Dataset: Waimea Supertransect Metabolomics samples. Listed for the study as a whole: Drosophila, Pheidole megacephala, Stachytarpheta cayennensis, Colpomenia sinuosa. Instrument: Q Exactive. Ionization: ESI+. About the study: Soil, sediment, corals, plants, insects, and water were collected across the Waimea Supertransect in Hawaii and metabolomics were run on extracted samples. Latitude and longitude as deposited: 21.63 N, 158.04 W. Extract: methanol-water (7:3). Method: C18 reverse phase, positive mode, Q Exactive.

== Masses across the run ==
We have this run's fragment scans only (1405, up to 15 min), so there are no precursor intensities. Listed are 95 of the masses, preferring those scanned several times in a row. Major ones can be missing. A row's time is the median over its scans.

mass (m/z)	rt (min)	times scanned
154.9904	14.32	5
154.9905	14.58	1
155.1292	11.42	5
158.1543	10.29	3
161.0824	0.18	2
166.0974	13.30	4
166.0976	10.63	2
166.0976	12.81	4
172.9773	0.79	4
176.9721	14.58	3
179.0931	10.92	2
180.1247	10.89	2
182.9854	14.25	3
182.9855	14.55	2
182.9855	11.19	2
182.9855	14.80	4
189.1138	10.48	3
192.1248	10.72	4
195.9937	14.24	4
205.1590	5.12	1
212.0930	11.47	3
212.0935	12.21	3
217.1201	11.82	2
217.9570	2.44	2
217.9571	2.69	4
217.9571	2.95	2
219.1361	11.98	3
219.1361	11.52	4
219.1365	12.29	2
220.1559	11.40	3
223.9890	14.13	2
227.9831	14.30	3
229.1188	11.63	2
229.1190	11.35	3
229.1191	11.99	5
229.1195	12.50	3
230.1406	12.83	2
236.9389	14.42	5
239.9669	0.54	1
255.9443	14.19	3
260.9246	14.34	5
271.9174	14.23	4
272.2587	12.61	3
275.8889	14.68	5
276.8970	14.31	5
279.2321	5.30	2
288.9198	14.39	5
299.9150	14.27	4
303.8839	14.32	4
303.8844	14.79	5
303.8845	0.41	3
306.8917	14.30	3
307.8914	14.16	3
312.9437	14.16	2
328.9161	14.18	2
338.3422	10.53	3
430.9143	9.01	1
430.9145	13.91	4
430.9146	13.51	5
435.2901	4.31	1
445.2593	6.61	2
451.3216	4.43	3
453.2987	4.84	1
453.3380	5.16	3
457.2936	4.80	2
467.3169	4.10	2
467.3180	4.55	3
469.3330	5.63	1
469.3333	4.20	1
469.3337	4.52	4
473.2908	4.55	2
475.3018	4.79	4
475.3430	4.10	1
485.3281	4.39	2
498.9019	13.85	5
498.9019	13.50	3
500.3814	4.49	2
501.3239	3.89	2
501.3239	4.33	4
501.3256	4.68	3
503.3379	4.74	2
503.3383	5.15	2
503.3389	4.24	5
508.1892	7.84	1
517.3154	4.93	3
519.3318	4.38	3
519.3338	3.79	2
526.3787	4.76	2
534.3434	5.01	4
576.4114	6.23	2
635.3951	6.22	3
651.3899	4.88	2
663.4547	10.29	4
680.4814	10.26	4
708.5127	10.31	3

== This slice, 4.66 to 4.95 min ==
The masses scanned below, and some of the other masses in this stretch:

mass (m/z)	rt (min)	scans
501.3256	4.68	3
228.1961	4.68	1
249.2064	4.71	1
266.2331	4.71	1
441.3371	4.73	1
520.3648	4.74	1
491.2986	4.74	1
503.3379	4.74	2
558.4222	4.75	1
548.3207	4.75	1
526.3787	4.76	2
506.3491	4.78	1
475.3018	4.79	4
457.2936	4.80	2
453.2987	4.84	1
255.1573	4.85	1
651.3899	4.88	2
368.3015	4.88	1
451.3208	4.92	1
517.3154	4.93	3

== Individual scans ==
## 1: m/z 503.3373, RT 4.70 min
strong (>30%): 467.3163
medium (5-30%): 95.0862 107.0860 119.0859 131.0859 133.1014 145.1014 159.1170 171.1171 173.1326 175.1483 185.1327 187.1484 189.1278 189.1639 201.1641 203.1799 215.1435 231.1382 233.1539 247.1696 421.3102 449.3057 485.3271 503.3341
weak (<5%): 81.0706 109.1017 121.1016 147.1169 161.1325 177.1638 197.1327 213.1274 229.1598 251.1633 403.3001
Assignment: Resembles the [M+H-H2O]+ spectrum of Arjungenin (CC1(C)CCC2(C(=O)O)CCC3(C)C(=CCC4C5(C)CC(O)C(O)C(C)(CO)C5CCC43C)C2C1O, m/z 487.3418); the precursor differs by +O. That gives C30H47O6+. The scaffold is a hypothesis.
Peaks:
95.0862 C7H11+
109.1017 C8H13+
119.0859 C9H11+
121.1016 C9H13+
131.0859 C10H11+
133.1014 C10H13+
145.1014 C11H13+
147.1169 C11H15+
159.1170 C12H15+
161.1325 C12H17+
171.1171 C13H15+
173.1326 C13H17+
175.1483 C13H19+
185.1327 C14H17+
187.1484 C14H19+
189.1278 C13H17O+
189.1639 C14H21+
197.1327 C15H17+
201.1641 C15H21+
213.1274 C15H17O+
215.1435 C15H19O+
229.1598 C16H21O+
233.1539 C15H21O2+
421.3102 C29H41O2+
449.3057 C30H41O3+ (loss of 3 H2O)
467.3163 C30H43O4+ (loss of 2 H2O)
485.3271 C30H45O5+ (loss of H2O)
503.3341 precursor

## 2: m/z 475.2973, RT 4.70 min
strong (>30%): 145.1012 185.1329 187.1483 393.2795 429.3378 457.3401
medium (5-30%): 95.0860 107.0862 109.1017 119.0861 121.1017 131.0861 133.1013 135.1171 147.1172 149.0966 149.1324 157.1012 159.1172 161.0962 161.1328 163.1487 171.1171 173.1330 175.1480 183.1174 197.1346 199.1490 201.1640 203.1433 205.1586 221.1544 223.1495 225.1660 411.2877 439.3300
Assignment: Low-mass fragments fit 173.1330 C13H17+, 171.1171 C13H15+, 163.1487 C12H19+, 161.1328 C12H17+, 159.1172 C12H15+, 157.1012 C12H13+, 149.1324 C11H17+, 149.0966 C10H13O+, 147.1172 C11H15+, 145.1012 C11H13+, 135.1171 C10H15+, 133.1013 C10H13+, 131.0861 C10H11+, 121.1017 C9H13+, 119.0861 C9H11+, 109.1017 C8H13+, 107.0862 C8H11+, 95.0860 C7H11+. Ranked ion formulas (unconfirmed): C28H44O4P+ 0.35.

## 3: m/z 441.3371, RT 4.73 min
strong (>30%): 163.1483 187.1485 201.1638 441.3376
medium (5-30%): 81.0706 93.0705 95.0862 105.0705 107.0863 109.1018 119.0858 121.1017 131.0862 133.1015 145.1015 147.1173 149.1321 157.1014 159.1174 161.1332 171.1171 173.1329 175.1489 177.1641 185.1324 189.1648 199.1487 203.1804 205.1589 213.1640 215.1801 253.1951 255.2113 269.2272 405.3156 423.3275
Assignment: Ion formula C29H45O3+; adduct and structure open.
Peaks:
81.0706 C6H9+
93.0705 C7H9+
95.0862 C7H11+
105.0705 C8H9+
107.0863 C8H11+
109.1018 C8H13+
119.0858 C9H11+
121.1017 C9H13+
131.0862 C10H11+
133.1015 C10H13+
145.1015 C11H13+
147.1173 C11H15+
149.1321 C11H17+
157.1014 C12H13+
159.1174 C12H15+
161.1332 C12H17+
163.1483 C12H19+
171.1171 C13H15+
173.1329 C13H17+
175.1489 C13H19+
177.1641 C13H21+
185.1324 C14H17+
187.1485 C14H19+
189.1648 C14H21+
199.1487 C15H19+
201.1638 C15H21+
203.1804 C15H23+
205.1589 C14H21O+
213.1640 C16H21+
215.1801 C16H23+
253.1951 C19H25+
255.2113 C19H27+
269.2272 C20H29+
405.3156 C29H41O+ (loss of 2 H2O)
423.3275 C29H43O2+ (loss of H2O)
441.3376 precursor

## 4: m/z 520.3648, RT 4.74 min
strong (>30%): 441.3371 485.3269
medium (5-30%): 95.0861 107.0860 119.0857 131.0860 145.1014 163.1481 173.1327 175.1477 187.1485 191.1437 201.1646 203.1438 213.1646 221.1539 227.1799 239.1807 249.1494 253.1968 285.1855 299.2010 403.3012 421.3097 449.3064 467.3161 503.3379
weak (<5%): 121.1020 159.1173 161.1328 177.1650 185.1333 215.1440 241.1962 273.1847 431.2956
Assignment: Tentative composition C30H50NO6+.
Peaks:
95.0861 C7H11+
107.0860 C8H11+
119.0857 C9H11+
121.1020 C9H13+
131.0860 C10H11+
145.1014 C11H13+
159.1173 C12H15+
161.1328 C12H17+
163.1481 C12H19+
173.1327 C13H17+
177.1650 C13H21+
185.1333 C14H17+
187.1485 C14H19+
191.1437 C13H19O+
201.1646 C15H21+
203.1438 C14H19O+
213.1646 C16H21+
221.1539 C14H21O2+
227.1799 C17H23+
239.1807 C18H23+
241.1962 C18H25+
249.1494 C15H21O3+
253.1968 C19H25+
285.1855 C19H25O2+
299.2010 C20H27O2+
403.3012 C29H39O+
431.2956 C30H39O2+
441.3371 C29H45O3+ (loss of CH5NO3)
449.3064 C30H41O3+
467.3161 C30H43O4+ (loss of 2 H2O + NH3)
485.3269 C30H45O5+ (loss of H2O + NH3)
503.3379 C30H47O6+ (loss of NH3)

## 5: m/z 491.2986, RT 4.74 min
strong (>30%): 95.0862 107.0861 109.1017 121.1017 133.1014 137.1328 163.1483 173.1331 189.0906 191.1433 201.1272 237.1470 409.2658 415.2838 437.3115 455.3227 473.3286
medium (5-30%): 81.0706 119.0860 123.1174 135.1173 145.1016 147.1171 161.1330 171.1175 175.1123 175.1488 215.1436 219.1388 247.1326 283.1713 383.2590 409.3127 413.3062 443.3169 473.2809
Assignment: Tentative composition C26H44NaO7+.
Peaks:
81.0706 C6H9+
95.0862 C7H11+
107.0861 C8H11+
109.1017 C8H13+
119.0860 C9H11+
121.1017 C9H13+
123.1174 C9H15+
133.1014 C10H13+
135.1173 C10H15+
137.1328 C10H17+
145.1016 C11H13+
147.1171 C11H15+
161.1330 C12H17+
163.1483 C12H19+
171.1175 C13H15+
173.1331 C13H17+
175.1123 C12H15O+
175.1488 C13H19+
191.1433 C13H19O+
201.1272 C14H17O+
215.1436 C15H19O+
219.1388 C14H19O2+
237.1470 C12H22NaO3+
383.2590 C25H35O3+
415.2838 C24H40NaO4+ (loss of C2H4O3)

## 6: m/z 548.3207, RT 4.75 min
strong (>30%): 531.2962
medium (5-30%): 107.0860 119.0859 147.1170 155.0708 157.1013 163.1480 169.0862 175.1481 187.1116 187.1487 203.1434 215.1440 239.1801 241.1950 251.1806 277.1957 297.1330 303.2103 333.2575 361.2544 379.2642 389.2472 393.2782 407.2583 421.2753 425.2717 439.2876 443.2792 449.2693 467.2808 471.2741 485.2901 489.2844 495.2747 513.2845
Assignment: Precursor loses NH3 to 531.2962. Low-mass fragments fit 157.1013 C12H13+, 155.0708 C8H11O3+, 147.1170 C11H15+, 119.0859 C9H11+, 107.0860 C8H11+.

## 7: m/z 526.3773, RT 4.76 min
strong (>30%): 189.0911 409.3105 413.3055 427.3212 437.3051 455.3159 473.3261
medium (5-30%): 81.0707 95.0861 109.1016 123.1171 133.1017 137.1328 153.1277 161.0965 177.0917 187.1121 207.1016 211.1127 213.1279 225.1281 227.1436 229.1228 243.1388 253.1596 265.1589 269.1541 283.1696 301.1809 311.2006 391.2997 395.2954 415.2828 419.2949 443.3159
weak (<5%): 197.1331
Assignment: Low-mass fragments fit 153.1277 C10H17O+, 137.1328 C10H17+, 133.1017 C10H13+, 123.1171 C9H15+, 109.1016 C8H13+, 95.0861 C7H11+, 81.0707 C6H9+.

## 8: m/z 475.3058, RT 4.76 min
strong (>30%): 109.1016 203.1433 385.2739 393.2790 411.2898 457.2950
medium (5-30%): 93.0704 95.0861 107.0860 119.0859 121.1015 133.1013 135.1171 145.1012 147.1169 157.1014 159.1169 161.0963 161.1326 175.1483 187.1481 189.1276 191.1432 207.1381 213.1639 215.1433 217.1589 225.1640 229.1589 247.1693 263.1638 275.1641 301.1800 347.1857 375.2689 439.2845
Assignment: Ion formula C28H43O6+; adduct and structure open. This ion alone may not settle the call.
Peaks:
93.0704 C7H9+
95.0861 C7H11+
107.0860 C8H11+
109.1016 C8H13+
119.0859 C9H11+
121.1015 C9H13+
133.1013 C10H13+
135.1171 C10H15+
145.1012 C11H13+
147.1169 C11H15+
157.1014 C12H13+
159.1169 C12H15+
161.0963 C11H13O+
161.1326 C12H17+
175.1483 C13H19+
187.1481 C14H19+
189.1276 C13H17O+
191.1432 C13H19O+
203.1433 C14H19O+
207.1381 C13H19O2+
213.1639 C16H21+
215.1433 C15H19O+
217.1589 C15H21O+
225.1640 C17H21+
229.1589 C16H21O+
247.1693 C16H23O2+
301.1800 C19H25O3+
347.1857 C20H27O5+
375.2689 C27H35O+
385.2739 C25H37O3+ (loss of C3H6O3)
393.2790 C27H37O2+
411.2898 C27H39O3+ (loss of CH2O2 + H2O)
439.2845 C28H39O4+ (loss of 2 H2O)
457.2950 C28H41O5+ (loss of H2O)

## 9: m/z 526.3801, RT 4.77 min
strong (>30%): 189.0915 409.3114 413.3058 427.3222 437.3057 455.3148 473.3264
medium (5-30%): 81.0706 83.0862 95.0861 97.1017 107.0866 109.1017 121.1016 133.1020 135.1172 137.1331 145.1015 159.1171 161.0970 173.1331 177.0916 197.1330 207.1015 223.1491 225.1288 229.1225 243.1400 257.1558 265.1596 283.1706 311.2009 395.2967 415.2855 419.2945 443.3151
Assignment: Low-mass fragments fit 173.1331 C13H17+, 159.1171 C12H15+, 145.1015 C11H13+, 137.1331 C10H17+, 135.1172 C10H15+, 133.1020 C10H13+, 121.1016 C9H13+, 109.1017 C8H13+, 107.0866 C8H11+, 97.1017 C7H13+, 95.0861 C7H11+, 83.0862 C6H11+, 81.0706 C6H9+.

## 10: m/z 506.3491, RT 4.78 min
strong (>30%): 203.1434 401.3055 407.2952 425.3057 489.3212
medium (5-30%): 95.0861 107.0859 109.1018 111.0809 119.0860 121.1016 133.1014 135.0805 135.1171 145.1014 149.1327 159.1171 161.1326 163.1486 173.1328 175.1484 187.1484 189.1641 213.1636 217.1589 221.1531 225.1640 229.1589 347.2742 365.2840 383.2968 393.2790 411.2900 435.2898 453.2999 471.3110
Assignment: Likely formula C29H44O6 ([M+NH4]+, ion C29H48NO6+).
Peaks:
95.0861 C7H11+
107.0859 C8H11+
109.1018 C8H13+
111.0809 C7H11O+
119.0860 C9H11+
121.1016 C9H13+
133.1014 C10H13+
135.0805 C9H11O+
135.1171 C10H15+
145.1014 C11H13+
149.1327 C11H17+
159.1171 C12H15+
161.1326 C12H17+
163.1486 C12H19+
173.1328 C13H17+
175.1484 C13H19+
187.1484 C14H19+
189.1641 C14H21+
203.1434 C14H19O+
213.1636 C16H21+
217.1589 C15H21O+
225.1640 C17H21+
229.1589 C16H21O+
347.2742 C26H35+
365.2840 C26H37O+
383.2968 C26H39O2+
393.2790 C27H37O2+
401.3055 C26H41O3+
407.2952 C28H39O2+
411.2900 C27H39O3+
425.3057 C28H41O3+
435.2898 C29H39O3+
453.2999 C29H41O4+ (loss of 2 H2O + NH3)
471.3110 C29H43O5+ (loss of H2O + NH3)
489.3212 C29H45O6+ (loss of NH3)
Possible structures for C29H44O6 [M+NH4]+ (probability):
CC1(C)CCC2(C(=O)O)CCC3=C(CCC4C3(C)CCC3C4(C)CC(O)C(O)C3(C)C(=O)O)C2C1 18%
CC(=O)C1CCC2(C(=O)O)CCC3(C)C(CC(O)C4C5(C)CCC(O)C(C)(C=O)C5CCC43C)C12 9%
CC1C(O)C(=O)CC2(C)C1CCC1(C)C2CC=C2C3C(C)(O)C(C)CC(O)C3(C(=O)O)CCC21C 7%
CC1CCC2(C(=O)O)CCC3(C)C(=CCC4C(C)(C=O)C(C(C)(C)C(=O)O)CCC43C)C2C1(C)O 6%
CC1CCC2(C(=O)O)CCC3(C)C(=CCC4C5CCC(O)C(C)(C(=O)O)C5CCC43C)C2C1(C)O 6%
none of these 54%

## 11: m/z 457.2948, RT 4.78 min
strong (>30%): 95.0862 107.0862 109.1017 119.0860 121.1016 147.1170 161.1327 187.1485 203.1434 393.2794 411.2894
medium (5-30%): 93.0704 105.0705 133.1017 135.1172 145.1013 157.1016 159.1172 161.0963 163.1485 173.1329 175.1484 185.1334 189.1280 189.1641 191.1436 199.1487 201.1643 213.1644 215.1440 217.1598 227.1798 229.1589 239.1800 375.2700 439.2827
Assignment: Ion formula C28H41O5+; adduct and structure open.
Peaks:
93.0704 C7H9+
95.0862 C7H11+
105.0705 C8H9+
107.0862 C8H11+
109.1017 C8H13+
119.0860 C9H11+
121.1016 C9H13+
133.1017 C10H13+
135.1172 C10H15+
145.1013 C11H13+
147.1170 C11H15+
157.1016 C12H13+
159.1172 C12H15+
161.0963 C11H13O+
161.1327 C12H17+
163.1485 C12H19+
173.1329 C13H17+
175.1484 C13H19+
185.1334 C14H17+
187.1485 C14H19+
189.1280 C13H17O+
189.1641 C14H21+
191.1436 C13H19O+
199.1487 C15H19+
201.1643 C15H21+
203.1434 C14H19O+
213.1644 C16H21+
215.1440 C15H19O+
217.1598 C15H21O+
227.1798 C17H23+
229.1589 C16H21O+
239.1800 C18H23+
375.2700 C27H35O+
393.2794 C27H37O2+ (loss of CH2O2 + H2O)
411.2894 C27H39O3+ (loss of CH2O2)

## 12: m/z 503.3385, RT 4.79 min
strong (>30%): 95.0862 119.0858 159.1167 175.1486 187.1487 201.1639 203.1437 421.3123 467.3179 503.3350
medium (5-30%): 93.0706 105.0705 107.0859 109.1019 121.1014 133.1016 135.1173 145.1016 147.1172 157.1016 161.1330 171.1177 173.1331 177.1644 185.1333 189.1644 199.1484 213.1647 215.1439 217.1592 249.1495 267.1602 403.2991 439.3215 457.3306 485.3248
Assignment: Ion C30H47O6+; neutral C30H46O6, RDBE 8; structure open.
Peaks:
93.0706 C7H9+
95.0862 C7H11+
105.0705 C8H9+
107.0859 C8H11+
109.1019 C8H13+
119.0858 C9H11+
121.1014 C9H13+
133.1016 C10H13+
135.1173 C10H15+
145.1016 C11H13+
147.1172 C11H15+
157.1016 C12H13+
159.1167 C12H15+
161.1330 C12H17+
171.1177 C13H15+
173.1331 C13H17+
175.1486 C13H19+
177.1644 C13H21+
185.1333 C14H17+
187.1487 C14H19+
189.1644 C14H21+
199.1484 C15H19+
201.1639 C15H21+
203.1437 C14H19O+
213.1647 C16H21+
215.1439 C15H19O+
217.1592 C15H21O+
249.1495 C15H21O3+
267.1602 C15H23O4+
421.3123 C29H41O2+
439.3215 C29H43O3+ (loss of CH2O2 + H2O)
467.3179 C30H43O4+ (loss of 2 H2O)
503.3350 precursor

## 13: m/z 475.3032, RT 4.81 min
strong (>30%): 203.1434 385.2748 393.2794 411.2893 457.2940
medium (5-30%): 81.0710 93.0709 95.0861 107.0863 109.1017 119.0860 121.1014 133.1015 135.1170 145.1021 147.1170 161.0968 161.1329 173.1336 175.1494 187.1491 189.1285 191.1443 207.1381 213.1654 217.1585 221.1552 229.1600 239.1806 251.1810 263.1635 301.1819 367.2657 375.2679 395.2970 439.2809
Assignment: Formula C26H44O6 ([M+Na]+), rings plus double bonds: 5. No structure assigned.
Peaks:
81.0710 C6H9+
93.0709 C7H9+
95.0861 C7H11+
107.0863 C8H11+
109.1017 C8H13+
119.0860 C9H11+
121.1014 C9H13+
133.1015 C10H13+
135.1170 C10H15+
145.1021 C11H13+
147.1170 C11H15+
161.0968 C11H13O+
161.1329 C12H17+
173.1336 C13H17+
175.1494 C13H19+
187.1491 C14H19+
189.1285 C13H17O+
191.1443 C13H19O+
203.1434 C14H19O+
207.1381 C13H19O2+
213.1654 C16H21+
221.1552 C14H21O2+
229.1600 C16H21O+
239.1806 C18H23+
251.1810 C19H23+
263.1635 C14H24NaO3+
367.2657 C25H35O2+
385.2748 C25H37O3+
411.2893 C25H40NaO3+ (loss of CH2O2 + H2O)
457.2940 C26H42NaO5+ (loss of H2O)

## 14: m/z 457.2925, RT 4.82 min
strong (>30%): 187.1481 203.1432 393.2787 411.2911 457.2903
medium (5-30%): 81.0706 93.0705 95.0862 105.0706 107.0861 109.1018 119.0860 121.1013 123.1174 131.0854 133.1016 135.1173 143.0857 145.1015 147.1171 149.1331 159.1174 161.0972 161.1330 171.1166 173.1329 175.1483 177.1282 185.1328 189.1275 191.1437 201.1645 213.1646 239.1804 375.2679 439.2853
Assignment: Low-mass fragments fit 173.1329 C13H17+, 161.1330 C12H17+, 159.1174 C12H15+, 149.1331 C11H17+, 147.1171 C11H15+, 145.1015 C11H13+, 143.0857 C11H11+, 135.1173 C10H15+, 133.1016 C10H13+, 131.0854 C10H11+, 123.1174 C9H15+, 121.1013 C9H13+, 119.0860 C9H11+, 109.1018 C8H13+, 107.0861 C8H11+, 105.0706 C8H9+, 95.0862 C7H11+, 93.0705 C7H9+, 81.0706 C6H9+.

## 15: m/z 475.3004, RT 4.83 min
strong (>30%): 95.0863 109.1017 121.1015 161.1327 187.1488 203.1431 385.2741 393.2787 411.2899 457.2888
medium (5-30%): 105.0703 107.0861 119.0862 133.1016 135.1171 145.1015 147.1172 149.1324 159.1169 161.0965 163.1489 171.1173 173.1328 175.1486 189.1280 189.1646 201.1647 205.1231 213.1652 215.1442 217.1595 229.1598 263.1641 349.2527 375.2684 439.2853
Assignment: Low-mass fragments fit 173.1328 C13H17+, 171.1173 C13H15+, 163.1489 C12H19+, 161.1327 C12H17+, 159.1169 C12H15+, 149.1324 C11H17+, 147.1172 C11H15+, 145.1015 C11H13+, 135.1171 C10H15+, 133.1016 C10H13+, 121.1015 C9H13+, 119.0862 C9H11+, 109.1017 C8H13+, 107.0861 C8H11+, 105.0703 C8H9+, 95.0863 C7H11+.

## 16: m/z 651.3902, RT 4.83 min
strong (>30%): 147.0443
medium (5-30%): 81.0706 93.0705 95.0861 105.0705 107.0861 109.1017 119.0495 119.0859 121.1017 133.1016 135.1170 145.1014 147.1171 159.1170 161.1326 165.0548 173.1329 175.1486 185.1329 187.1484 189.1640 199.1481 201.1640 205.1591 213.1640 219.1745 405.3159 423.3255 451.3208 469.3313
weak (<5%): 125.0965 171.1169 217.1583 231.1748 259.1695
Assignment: Likely formula C39H54O8 ([M+H]+, ion C39H55O8+).
Peaks:
81.0706 C6H9+
93.0705 C7H9+
95.0861 C7H11+
105.0705 C8H9+
107.0861 C8H11+
109.1017 C8H13+
119.0495 C8H7O+
119.0859 C9H11+
121.1017 C9H13+
125.0965 C8H13O+
133.1016 C10H13+
135.1170 C10H15+
145.1014 C11H13+
147.0443 C9H7O2+
147.1171 C11H15+
159.1170 C12H15+
161.1326 C12H17+
165.0548 C9H9O3+
171.1169 C13H15+
173.1329 C13H17+
175.1486 C13H19+
185.1329 C14H17+
187.1484 C14H19+
189.1640 C14H21+
199.1481 C15H19+
201.1640 C15H21+
205.1591 C14H21O+
213.1640 C16H21+
219.1745 C15H23O+
231.1748 C16H23O+
259.1695 C17H23O2+
405.3159 C29H41O+
451.3208 C30H43O3+
469.3313 C30H45O4+

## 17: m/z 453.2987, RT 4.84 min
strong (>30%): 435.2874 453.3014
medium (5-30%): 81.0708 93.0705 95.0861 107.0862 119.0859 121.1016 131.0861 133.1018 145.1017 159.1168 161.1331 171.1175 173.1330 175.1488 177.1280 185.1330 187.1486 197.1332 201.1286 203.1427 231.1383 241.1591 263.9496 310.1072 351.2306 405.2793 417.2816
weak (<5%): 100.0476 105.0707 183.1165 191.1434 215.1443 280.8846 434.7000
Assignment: Tentative composition C24H46KO5+. This ion alone may not settle the call.
Peaks:
81.0708 C6H9+
93.0705 C7H9+
95.0861 C7H11+
105.0707 C8H9+
107.0862 C8H11+
119.0859 C9H11+
121.1016 C9H13+
131.0861 C10H11+
133.1018 C10H13+
145.1017 C11H13+
159.1168 C12H15+
161.1331 C12H17+
171.1175 C13H15+
173.1330 C13H17+
175.1488 C13H19+
177.1280 C12H17O+
185.1330 C14H17+
187.1486 C14H19+
191.1434 C13H19O+
197.1332 C15H17+
201.1286 C14H17O+
215.1443 C15H19O+
351.2306 C19H36KO3+
405.2793 C23H42KO3+ (loss of CH4O2)
435.2874 C24H44KO4+ (loss of H2O)
453.3014 precursor

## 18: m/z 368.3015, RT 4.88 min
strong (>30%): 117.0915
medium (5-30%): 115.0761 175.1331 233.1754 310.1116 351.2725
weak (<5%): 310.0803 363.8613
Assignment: Likely formula C18H38O6 ([M+NH4]+, ion C18H42NO6+). Likely class: Organooxygen compounds.
Peaks:
115.0761 C6H11O2+
117.0915 C6H13O2+
175.1331 C9H19O3+
Possible structures for C18H38O6 [M+NH4]+ (probability):
CCCOCC(C)OCC(C)OCC(C)OCC(C)OCC(C)O 16%
CC(O)COC(C)COC(C)COC(C)COC(C)COC(C)C (in silico) 13%
CCCOC(C)COC(C)COC(C)COC(C)COC(C)CO 11%
CCCOCCCOCCCOCCCOCCCOCCCO 10%
none of these 50%

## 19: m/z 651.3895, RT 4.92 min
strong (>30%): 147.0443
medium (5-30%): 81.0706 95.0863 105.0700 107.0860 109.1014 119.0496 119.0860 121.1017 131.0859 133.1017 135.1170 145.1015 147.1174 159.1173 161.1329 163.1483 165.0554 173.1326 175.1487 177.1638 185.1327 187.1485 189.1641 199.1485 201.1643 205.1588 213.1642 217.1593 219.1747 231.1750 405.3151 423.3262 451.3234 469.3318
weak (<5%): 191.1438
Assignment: Likely formula C39H54O8 ([M+H]+, ion C39H55O8+).
Peaks:
81.0706 C6H9+
95.0863 C7H11+
105.0700 C8H9+
107.0860 C8H11+
109.1014 C8H13+
119.0496 C8H7O+
119.0860 C9H11+
121.1017 C9H13+
131.0859 C10H11+
133.1017 C10H13+
135.1170 C10H15+
145.1015 C11H13+
147.0443 C9H7O2+
147.1174 C11H15+
159.1173 C12H15+
161.1329 C12H17+
163.1483 C12H19+
165.0554 C9H9O3+
173.1326 C13H17+
175.1487 C13H19+
177.1638 C13H21+
185.1327 C14H17+
187.1485 C14H19+
189.1641 C14H21+
191.1438 C13H19O+
199.1485 C15H19+
201.1643 C15H21+
205.1588 C14H21O+
213.1642 C16H21+
217.1593 C15H21O+
219.1747 C15H23O+
231.1750 C16H23O+
423.3262 C29H43O2+
451.3234 C30H43O3+
469.3318 C30H45O4+

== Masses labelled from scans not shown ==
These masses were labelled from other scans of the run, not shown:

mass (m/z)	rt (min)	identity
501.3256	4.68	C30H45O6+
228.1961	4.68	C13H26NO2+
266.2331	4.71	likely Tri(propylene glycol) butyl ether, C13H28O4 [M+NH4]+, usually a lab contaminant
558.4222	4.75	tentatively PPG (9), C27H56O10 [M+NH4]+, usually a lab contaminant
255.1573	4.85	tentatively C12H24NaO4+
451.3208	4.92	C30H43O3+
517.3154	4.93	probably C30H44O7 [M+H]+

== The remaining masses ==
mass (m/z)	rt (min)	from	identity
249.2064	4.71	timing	probably [M+H]+ of the molecule that gives 266.2331 (likely Tri(propylene glycol) butyl ether), usually a lab contaminant
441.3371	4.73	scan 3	C29H45O3+
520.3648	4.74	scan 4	tentatively C30H50NO6+
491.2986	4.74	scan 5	tentatively C26H44NaO7+
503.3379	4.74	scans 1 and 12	C30H47O6+
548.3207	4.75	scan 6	unlabelled
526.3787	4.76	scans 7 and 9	unlabelled
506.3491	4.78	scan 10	probably C29H44O6 [M+NH4]+
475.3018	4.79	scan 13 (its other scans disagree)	probably C26H44O6 [M+Na]+
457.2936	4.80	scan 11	C28H41O5+
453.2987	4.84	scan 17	tentatively C24H46KO5+
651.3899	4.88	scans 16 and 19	probably C39H54O8 [M+H]+
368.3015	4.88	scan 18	probably C18H38O6 [M+NH4]+

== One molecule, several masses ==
- At 4.71 min, 2 masses probably come from one molecule, likely Tri(propylene glycol) butyl ether (C13H28O4), usually a lab contaminant: 266.2331 [M+NH4]+ and 249.2064 [M+H]+.